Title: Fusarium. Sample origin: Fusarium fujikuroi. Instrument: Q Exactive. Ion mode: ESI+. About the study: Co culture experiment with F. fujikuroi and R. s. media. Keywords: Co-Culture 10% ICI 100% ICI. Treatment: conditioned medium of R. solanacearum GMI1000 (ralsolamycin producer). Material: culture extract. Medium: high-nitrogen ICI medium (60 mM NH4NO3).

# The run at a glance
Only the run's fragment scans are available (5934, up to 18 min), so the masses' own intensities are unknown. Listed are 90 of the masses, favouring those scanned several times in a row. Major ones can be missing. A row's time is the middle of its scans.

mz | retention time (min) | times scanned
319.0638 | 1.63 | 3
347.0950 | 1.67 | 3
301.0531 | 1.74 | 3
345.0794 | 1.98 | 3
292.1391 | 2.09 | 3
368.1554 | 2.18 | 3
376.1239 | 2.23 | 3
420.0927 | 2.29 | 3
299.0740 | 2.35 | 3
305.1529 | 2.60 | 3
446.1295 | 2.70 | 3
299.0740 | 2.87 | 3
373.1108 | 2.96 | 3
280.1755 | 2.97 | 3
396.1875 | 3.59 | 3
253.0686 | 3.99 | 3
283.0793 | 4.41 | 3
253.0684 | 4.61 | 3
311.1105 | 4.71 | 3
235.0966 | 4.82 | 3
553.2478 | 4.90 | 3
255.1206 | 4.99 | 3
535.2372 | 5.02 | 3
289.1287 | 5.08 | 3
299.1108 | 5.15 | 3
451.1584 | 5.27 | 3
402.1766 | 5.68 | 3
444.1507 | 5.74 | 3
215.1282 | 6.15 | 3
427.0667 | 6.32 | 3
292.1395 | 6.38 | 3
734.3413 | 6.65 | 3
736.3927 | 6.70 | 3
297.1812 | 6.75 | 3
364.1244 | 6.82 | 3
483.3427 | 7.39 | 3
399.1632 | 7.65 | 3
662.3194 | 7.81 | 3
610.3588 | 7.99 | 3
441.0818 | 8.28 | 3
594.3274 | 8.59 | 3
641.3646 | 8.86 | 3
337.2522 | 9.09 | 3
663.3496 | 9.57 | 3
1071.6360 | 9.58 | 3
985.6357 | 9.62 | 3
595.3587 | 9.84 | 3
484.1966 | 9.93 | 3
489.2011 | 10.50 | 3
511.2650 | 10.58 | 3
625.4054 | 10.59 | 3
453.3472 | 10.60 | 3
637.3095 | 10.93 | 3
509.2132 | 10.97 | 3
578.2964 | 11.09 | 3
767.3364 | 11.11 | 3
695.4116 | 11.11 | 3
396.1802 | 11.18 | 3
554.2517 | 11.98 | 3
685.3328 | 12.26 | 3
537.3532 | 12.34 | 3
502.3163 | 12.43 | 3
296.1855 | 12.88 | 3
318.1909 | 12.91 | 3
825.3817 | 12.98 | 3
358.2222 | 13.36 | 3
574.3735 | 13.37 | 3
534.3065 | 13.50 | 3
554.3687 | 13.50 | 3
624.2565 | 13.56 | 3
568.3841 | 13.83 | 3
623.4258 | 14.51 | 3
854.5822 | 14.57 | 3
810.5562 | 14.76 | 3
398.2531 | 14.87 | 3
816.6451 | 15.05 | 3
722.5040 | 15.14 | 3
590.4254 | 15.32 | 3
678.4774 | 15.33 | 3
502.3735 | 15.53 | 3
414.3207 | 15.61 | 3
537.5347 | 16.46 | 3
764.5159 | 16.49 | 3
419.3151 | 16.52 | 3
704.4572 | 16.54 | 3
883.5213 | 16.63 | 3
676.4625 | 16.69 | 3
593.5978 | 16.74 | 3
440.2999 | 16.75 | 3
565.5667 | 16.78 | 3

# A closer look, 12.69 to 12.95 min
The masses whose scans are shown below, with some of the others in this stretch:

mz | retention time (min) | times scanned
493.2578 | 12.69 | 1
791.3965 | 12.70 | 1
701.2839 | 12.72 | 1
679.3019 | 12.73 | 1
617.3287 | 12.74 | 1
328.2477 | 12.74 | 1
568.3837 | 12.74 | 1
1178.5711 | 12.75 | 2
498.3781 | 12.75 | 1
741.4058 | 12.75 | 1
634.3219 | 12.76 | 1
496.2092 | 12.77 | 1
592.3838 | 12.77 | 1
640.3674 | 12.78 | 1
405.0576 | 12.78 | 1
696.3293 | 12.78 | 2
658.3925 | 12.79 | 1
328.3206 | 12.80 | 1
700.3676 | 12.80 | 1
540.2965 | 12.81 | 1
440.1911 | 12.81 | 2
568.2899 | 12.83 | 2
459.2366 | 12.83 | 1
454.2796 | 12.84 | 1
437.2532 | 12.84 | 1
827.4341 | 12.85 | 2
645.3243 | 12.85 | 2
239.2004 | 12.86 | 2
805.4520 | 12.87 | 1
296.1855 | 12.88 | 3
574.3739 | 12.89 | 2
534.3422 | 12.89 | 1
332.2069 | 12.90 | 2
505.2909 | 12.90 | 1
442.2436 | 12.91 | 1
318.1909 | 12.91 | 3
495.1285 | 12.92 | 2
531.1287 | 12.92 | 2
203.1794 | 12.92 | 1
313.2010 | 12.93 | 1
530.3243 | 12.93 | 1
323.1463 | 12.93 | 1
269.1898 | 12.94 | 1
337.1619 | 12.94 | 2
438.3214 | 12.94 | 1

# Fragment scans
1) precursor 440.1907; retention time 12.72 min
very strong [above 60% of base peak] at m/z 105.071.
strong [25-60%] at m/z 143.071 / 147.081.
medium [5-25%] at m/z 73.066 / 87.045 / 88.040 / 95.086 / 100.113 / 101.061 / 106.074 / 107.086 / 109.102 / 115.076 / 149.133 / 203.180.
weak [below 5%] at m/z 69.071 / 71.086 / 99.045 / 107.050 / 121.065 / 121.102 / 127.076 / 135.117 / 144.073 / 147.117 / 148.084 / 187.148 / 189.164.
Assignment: Ranked ion formulas (unconfirmed): C21H30NO9+ 0.74. If C21H30NO9+: peaks explained: 203.180 C15H23+, 149.133 C11H17+, 147.081 C10H11O+, 121.102 C9H13+, 115.076 C6H11O2+, 109.102 C8H13+, 107.086 C8H11+, 105.071 C8H9+, 101.061 C5H9O2+, 95.086 C7H11+, 87.045 C4H7O2+, 73.066 C4H9O+, 69.071 C5H9+. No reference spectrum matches.

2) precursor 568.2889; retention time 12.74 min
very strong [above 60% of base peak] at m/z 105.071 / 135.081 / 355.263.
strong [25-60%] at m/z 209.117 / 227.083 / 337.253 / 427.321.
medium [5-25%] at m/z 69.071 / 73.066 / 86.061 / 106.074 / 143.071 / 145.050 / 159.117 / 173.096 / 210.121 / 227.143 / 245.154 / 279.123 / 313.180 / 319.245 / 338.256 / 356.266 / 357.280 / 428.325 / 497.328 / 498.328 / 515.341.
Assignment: By mass alone: 159.117 C12H15+, 135.081 C9H11O+, 105.071 C8H9+, 86.061 C4H8NO+, 73.066 C4H9O+, 69.071 C5H9+. No confident formula. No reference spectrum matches.

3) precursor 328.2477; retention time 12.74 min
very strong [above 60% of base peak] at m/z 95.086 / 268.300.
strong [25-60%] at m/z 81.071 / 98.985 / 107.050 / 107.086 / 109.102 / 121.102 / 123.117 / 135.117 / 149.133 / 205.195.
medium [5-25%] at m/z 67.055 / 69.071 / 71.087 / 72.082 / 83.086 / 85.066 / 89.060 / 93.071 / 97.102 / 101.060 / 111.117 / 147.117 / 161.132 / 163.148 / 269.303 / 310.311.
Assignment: Ion C18H34NO4+, likely [M+NH4]+ of C18H30O4; structure open. Confidence 0.87.
Peak formulas, by exact mass:
- 67.055 C5H7+
- 69.071 C5H9+
- 81.071 C6H9+
- 83.086 C6H11+
- 85.066 C5H9O+
- 93.071 C7H9+
- 95.086 C7H11+
- 97.102 C7H13+
- 101.060 C5H9O2+
- 107.050 C7H7O+
- 107.086 C8H11+
- 109.102 C8H13+
- 111.117 C8H15+
- 121.102 C9H13+
- 123.117 C9H15+
- 135.117 C10H15+ (C8H19NO4 lost)
- 147.117 C11H15+
- 149.133 C11H17+ (C7H17NO4 lost)
- 161.132 C12H17+
- 163.148 C12H19+ (C6H15NO4 lost)
- 205.195 C15H25+ (C3H9NO4 lost)

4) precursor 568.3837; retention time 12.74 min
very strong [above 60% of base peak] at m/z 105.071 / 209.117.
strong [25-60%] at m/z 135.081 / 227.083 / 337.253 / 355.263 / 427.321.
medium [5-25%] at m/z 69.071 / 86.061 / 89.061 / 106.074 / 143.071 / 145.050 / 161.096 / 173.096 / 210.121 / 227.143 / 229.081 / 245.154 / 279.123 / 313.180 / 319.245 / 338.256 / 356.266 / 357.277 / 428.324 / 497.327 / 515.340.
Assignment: By mass alone: 135.081 C9H11O+, 105.071 C8H9+, 89.061 C4H9O2+, 86.061 C4H8NO+. No confident formula. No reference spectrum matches.

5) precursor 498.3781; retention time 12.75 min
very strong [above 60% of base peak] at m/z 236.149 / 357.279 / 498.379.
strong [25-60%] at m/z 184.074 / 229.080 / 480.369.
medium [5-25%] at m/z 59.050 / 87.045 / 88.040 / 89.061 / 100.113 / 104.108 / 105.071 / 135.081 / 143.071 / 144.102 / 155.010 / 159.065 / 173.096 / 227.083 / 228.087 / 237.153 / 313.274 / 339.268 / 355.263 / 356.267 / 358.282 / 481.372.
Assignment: Level 3: LDGTS 18:2 | C28H51NO6 | [M+H]+.
Peak formulas, by exact mass:
- 59.050 C3H7O+
- 87.045 C4H7O2+
- 88.040 C3H6NO2+
- 100.113 C6H14N+
- 105.071 C8H9+
- 135.081 C9H11O+
- 144.102 C7H14NO2+
- 159.065 C7H11O4+
- 173.096 C12H13O+
- 228.087 C10H14NO5+
- 236.149 C10H22NO5+
- 313.274 C19H37O3+ (C9H15NO3 lost)
- 480.369 C28H50NO5+ (H2O lost)
- 498.379 precursor

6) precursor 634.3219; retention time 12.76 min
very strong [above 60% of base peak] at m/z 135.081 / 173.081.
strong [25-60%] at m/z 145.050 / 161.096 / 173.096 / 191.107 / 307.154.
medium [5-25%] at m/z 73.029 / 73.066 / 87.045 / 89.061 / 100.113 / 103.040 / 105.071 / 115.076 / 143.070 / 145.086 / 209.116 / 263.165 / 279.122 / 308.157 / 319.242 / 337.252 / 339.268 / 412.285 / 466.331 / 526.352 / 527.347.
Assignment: By mass alone: 145.086 C7H13O3+, 135.081 C9H11O+, 115.076 C6H11O2+, 105.071 C8H9+, 103.040 C4H7O3+, 100.113 C6H14N+, 89.061 C4H9O2+, 87.045 C4H7O2+. Often a marker: 89.061 (polyethylene glycol unit); isomers are possible. No confident formula. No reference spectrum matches.

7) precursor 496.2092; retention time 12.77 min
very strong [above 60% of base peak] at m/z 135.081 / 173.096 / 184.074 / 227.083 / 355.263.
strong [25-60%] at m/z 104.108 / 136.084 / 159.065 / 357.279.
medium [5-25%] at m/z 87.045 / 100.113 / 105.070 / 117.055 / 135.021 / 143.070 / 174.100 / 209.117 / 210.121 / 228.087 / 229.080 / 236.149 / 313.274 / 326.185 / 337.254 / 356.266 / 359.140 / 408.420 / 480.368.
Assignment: By mass alone: 135.081 C9H11O+, 117.055 C5H9O3+, 105.070 C8H9+, 104.108 C5H14NO+, 100.113 C6H14N+, 87.045 C4H7O2+. Often a marker: 104.108 (choline); isomers are possible. No confident formula. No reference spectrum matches.

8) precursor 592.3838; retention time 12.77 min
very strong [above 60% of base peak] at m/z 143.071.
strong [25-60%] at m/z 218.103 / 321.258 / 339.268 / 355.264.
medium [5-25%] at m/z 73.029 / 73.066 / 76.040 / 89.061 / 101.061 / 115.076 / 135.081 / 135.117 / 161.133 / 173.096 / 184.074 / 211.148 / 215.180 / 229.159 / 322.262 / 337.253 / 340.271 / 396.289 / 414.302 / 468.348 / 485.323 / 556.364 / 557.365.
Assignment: Ion C33H54NO8+, likely [M+H]+ of C33H53NO8; structure open. Confidence 0.92. Likely class: Steroids and steroid derivatives.
Peak formulas, by exact mass:
- 73.029 C3H5O2+
- 73.066 C4H9O+
- 76.040 C2H6NO2+
- 101.061 C5H9O2+
- 115.076 C6H11O2+
- 135.081 C9H11O+
- 135.117 C10H15+
- 161.133 C12H17+
- 173.096 C12H13O+
- 211.148 C16H19+
- 215.180 C16H23+
- 218.103 C9H16NO5+
- 229.159 C16H21O+
- 321.258 C24H33+
- 337.253 C24H33O+
- 339.268 C24H35O+
- 355.264 C24H35O2+
- 414.302 C26H40NO3+ (C7H14O5 lost)
- 468.348 C30H46NO3+ (C3H8O5 lost)
- 556.364 C33H50NO6+ (2 H2O lost)

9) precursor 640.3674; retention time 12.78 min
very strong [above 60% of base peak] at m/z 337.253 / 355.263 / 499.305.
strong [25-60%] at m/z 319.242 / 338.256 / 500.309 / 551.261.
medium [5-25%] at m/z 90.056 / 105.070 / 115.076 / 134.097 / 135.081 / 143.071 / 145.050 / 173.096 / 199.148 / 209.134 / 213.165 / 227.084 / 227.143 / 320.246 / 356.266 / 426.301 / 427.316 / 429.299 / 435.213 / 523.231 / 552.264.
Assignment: By mass alone: 135.081 C9H11O+, 134.097 C9H12N+, 115.076 C6H11O2+, 105.070 C8H9+, 90.056 C3H8NO2+. No confident formula. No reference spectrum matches.

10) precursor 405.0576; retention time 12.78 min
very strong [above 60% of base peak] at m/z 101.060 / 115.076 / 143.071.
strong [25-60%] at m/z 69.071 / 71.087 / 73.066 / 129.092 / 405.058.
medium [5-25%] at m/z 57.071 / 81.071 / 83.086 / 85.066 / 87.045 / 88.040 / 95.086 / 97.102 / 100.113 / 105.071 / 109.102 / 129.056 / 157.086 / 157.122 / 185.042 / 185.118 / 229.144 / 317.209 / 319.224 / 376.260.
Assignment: By mass alone: 129.092 C7H13O2+, 129.056 C6H9O3+, 115.076 C6H11O2+, 109.102 C8H13+, 105.071 C8H9+, 101.060 C5H9O2+, 100.113 C6H14N+, 97.102 C7H13+, 95.086 C7H11+, 88.040 C3H6NO2+, 87.045 C4H7O2+, 85.066 C5H9O+, 83.086 C6H11+, 81.071 C6H9+. No confident formula. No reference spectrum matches.

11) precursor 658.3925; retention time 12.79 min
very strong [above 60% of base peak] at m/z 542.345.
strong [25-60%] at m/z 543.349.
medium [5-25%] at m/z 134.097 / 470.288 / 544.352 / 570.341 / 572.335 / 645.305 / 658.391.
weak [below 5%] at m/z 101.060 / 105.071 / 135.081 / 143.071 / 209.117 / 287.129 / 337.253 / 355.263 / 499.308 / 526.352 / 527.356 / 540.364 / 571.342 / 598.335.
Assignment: Ion formula probably C35H57NNaO9+. Another ion of the same compound would help confirm this. Confidence 0.68.
Peak formulas, by exact mass:
- 134.097 C9H12N+
- 470.288 C26H41NNaO5+ (C9H16O4 lost)
- 542.345 C30H49NNaO6+ (C5H8O3 lost)
- 570.341 C31H49NNaO7+ (C4H8O2 lost)
- 658.391 precursor

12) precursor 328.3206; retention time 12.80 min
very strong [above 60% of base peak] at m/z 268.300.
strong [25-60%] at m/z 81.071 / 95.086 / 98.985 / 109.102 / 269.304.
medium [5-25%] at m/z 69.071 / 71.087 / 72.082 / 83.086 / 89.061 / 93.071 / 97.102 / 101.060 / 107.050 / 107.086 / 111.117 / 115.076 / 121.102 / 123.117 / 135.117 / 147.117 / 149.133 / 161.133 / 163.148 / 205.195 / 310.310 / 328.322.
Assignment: Ion C20H42NO2+, likely [M+H]+ of C20H41NO2; structure open. Confidence 0.78.
Peak formulas, by exact mass:
- 69.071 C5H9+
- 71.087 C5H11+
- 72.082 C4H10N+
- 81.071 C6H9+
- 83.086 C6H11+
- 93.071 C7H9+
- 95.086 C7H11+
- 97.102 C7H13+
- 101.060 C5H9O2+
- 107.086 C8H11+
- 109.102 C8H13+
- 111.117 C8H15+
- 115.076 C6H11O2+
- 121.102 C9H13+
- 123.117 C9H15+
- 135.117 C10H15+
- 147.117 C11H15+
- 149.133 C11H17+
- 161.133 C12H17+
- 163.148 C12H19+
- 268.300 C18H38N+ (C2H4O2 lost)
- 310.310 C20H40NO+ (H2O lost)
- 328.322 precursor

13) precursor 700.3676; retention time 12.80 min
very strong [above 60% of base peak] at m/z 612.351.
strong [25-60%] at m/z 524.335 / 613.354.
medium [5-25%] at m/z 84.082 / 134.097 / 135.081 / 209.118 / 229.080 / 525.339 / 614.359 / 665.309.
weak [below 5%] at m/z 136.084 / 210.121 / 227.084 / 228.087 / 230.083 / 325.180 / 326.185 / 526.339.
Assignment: Ion formula probably C36H55NNaO11+. Confidence 0.53.
Peak formulas, by exact mass:
- 84.082 C5H10N+
- 134.097 C9H12N+
- 135.081 C9H11O+
- 209.118 C12H17O3+
- 524.335 C30H47NNaO5+ (C6H8O6 lost)
- 612.351 C33H51NNaO8+ (C3H4O3 lost)

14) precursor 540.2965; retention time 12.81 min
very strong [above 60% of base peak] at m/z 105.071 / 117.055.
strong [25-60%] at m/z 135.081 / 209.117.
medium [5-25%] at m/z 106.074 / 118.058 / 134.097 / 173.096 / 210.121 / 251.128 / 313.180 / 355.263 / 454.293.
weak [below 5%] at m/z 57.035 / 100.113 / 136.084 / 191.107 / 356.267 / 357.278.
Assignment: Ion formula probably C31H42NO7+. Confidence 0.59.
Peak formulas, by exact mass:
- 105.071 C8H9+
- 117.055 C5H9O3+
- 135.081 C9H11O+
- 173.096 C12H13O+
- 209.117 C12H17O3+
- 251.128 C14H19O4+
- 313.180 C20H25O3+
- 355.263 C24H35O2+ (C7H7NO5 lost)

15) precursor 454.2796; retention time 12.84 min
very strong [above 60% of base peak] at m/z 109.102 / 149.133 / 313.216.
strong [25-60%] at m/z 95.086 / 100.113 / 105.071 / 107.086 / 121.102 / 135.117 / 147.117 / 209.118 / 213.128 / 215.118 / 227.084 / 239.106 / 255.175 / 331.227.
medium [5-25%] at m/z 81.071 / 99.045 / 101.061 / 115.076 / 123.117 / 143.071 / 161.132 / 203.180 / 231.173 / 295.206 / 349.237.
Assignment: Ion formula probably C24H40NO7+. Confidence 0.84.
Peak formulas, by exact mass:
- 81.071 C6H9+
- 95.086 C7H11+
- 99.045 C5H7O2+
- 101.061 C5H9O2+
- 105.071 C8H9+
- 107.086 C8H11+
- 109.102 C8H13+
- 115.076 C6H11O2+
- 121.102 C9H13+
- 123.117 C9H15+
- 135.117 C10H15+
- 147.117 C11H15+
- 149.133 C11H17+
- 161.132 C12H17+
- 203.180 C15H23+
- 209.118 C12H17O3+
- 213.128 C15H17O+
- 239.106 C16H15O2+
- 295.206 C21H27O+
- 313.216 C21H29O2+
- 331.227 C21H31O3+ (C3H9NO4 lost)
- 349.237 C21H33O4+ (C3H7NO3 lost)

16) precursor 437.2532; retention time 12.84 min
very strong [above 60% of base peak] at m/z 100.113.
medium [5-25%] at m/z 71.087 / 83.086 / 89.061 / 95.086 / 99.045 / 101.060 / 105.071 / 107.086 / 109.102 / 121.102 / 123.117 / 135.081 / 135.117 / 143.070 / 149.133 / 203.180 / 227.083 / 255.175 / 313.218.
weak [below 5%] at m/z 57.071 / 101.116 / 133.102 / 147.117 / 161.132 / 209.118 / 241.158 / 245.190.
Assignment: Ion formula probably C24H37O7+. Much of the strong signal is not assigned to this ion.

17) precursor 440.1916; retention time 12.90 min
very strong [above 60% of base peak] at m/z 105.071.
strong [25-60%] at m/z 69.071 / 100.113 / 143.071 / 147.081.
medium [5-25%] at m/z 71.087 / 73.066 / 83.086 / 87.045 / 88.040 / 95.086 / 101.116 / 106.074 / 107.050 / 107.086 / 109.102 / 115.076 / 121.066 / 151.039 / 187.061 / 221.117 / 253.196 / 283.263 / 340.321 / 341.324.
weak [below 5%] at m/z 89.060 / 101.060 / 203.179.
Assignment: Ranked ion formulas (unconfirmed): C21H30NO9+ 0.73. If C21H30NO9+: assigned product ions: 253.196 C19H25+, 221.117 C13H17O3+, 203.179 C15H23+, 187.061 C8H11O5+, 151.039 C8H7O3+, 147.081 C10H11O+, 121.066 C8H9O+, 115.076 C6H11O2+, 109.102 C8H13+, 107.086 C8H11+, 107.050 C7H7O+, 105.071 C8H9+, 101.060 C5H9O2+, 95.086 C7H11+, 89.060 C4H9O2+, 87.045 C4H7O2+, 83.086 C6H11+, 73.066 C4H9O+, 71.087 C5H11+, 69.071 C5H9+. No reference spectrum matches.

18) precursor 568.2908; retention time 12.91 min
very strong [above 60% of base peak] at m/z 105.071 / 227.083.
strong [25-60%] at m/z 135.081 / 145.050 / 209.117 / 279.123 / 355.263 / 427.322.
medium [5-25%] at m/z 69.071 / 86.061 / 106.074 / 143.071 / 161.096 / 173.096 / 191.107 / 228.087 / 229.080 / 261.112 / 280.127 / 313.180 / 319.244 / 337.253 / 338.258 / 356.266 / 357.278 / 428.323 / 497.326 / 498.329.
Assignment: By mass alone: 135.081 C9H11O+, 105.071 C8H9+, 86.061 C4H8NO+. No confident formula. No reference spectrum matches.

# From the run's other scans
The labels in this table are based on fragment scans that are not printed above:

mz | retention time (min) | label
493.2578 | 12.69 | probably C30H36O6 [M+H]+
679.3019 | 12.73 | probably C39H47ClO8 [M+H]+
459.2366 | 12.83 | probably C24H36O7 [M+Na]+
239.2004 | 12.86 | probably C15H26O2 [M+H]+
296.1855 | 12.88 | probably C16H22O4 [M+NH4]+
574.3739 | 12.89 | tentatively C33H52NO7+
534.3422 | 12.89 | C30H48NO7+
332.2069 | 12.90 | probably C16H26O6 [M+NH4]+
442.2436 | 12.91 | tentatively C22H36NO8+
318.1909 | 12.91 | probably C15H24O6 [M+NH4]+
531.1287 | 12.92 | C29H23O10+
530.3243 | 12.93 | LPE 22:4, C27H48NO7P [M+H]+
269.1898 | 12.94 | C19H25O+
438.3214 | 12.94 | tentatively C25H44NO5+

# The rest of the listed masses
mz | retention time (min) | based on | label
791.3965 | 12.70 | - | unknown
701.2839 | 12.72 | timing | probably [M+Na]+ of the molecule that gives 679.3019 (C39H47ClO8)
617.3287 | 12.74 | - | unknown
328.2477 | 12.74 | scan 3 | probably C18H30O4 [M+NH4]+
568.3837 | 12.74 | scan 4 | unknown
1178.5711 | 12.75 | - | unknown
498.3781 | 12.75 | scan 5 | LDGTS 18:2, C28H51NO6 [M+H]+
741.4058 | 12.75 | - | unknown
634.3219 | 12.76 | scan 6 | unknown
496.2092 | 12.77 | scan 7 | unknown
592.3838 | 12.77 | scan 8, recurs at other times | probably C33H53NO8 [M+H]+ (perhaps background, or a peak's tail)
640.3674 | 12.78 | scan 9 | unknown
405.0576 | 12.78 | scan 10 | unknown
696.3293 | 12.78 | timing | probably [M+NH4]+ of the molecule that gives 679.3019 (C39H47ClO8)
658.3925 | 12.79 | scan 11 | tentatively C35H57NNaO9+
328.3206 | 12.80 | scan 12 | probably C20H41NO2 [M+H]+
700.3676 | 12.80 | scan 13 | tentatively C36H55NNaO11+
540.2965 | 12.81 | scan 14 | tentatively C31H42NO7+
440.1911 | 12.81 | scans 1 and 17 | unknown
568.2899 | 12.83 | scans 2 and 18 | unknown
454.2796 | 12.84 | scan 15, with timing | probably [M+NH4]+ of the molecule that gives 459.2366 (C24H36O7)
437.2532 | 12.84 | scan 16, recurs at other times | tentatively C24H37O7+ (the spectrum may be mixed) (perhaps background, or a peak's tail)
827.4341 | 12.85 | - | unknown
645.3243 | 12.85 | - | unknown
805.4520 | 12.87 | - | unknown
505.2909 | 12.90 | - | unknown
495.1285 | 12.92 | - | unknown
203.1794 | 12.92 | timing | probably [M+H-2H2O]+ of the molecule that gives 239.2004 (C15H26O2)
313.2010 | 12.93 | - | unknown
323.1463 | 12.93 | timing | probably [M+Na]+ of the molecule that gives 318.1909 (C15H24O6)
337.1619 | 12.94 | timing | probably [M+Na]+ of the molecule that gives 332.2069 (C16H26O6)

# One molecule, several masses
- At 12.73 min, 3 masses probably come from one molecule, C39H47ClO8: 679.3019 [M+H]+, 701.2839 [M+Na]+ and 696.3293 [M+NH4]+.
- At 12.83 min, 2 masses probably come from one molecule, C24H36O7: 459.2366 [M+Na]+ and 454.2796 [M+NH4]+.
- At 12.86 min, 2 masses probably come from one molecule, C15H26O2: 239.2004 [M+H]+ and 203.1794 [M+H-2H2O]+.
- At 12.90 min, 2 masses probably come from one molecule, C16H26O6: 332.2069 [M+NH4]+ and 337.1619 [M+Na]+.
- At 12.91 min, 2 masses probably come from one molecule, C15H24O6: 318.1909 [M+NH4]+ and 323.1463 [M+Na]+.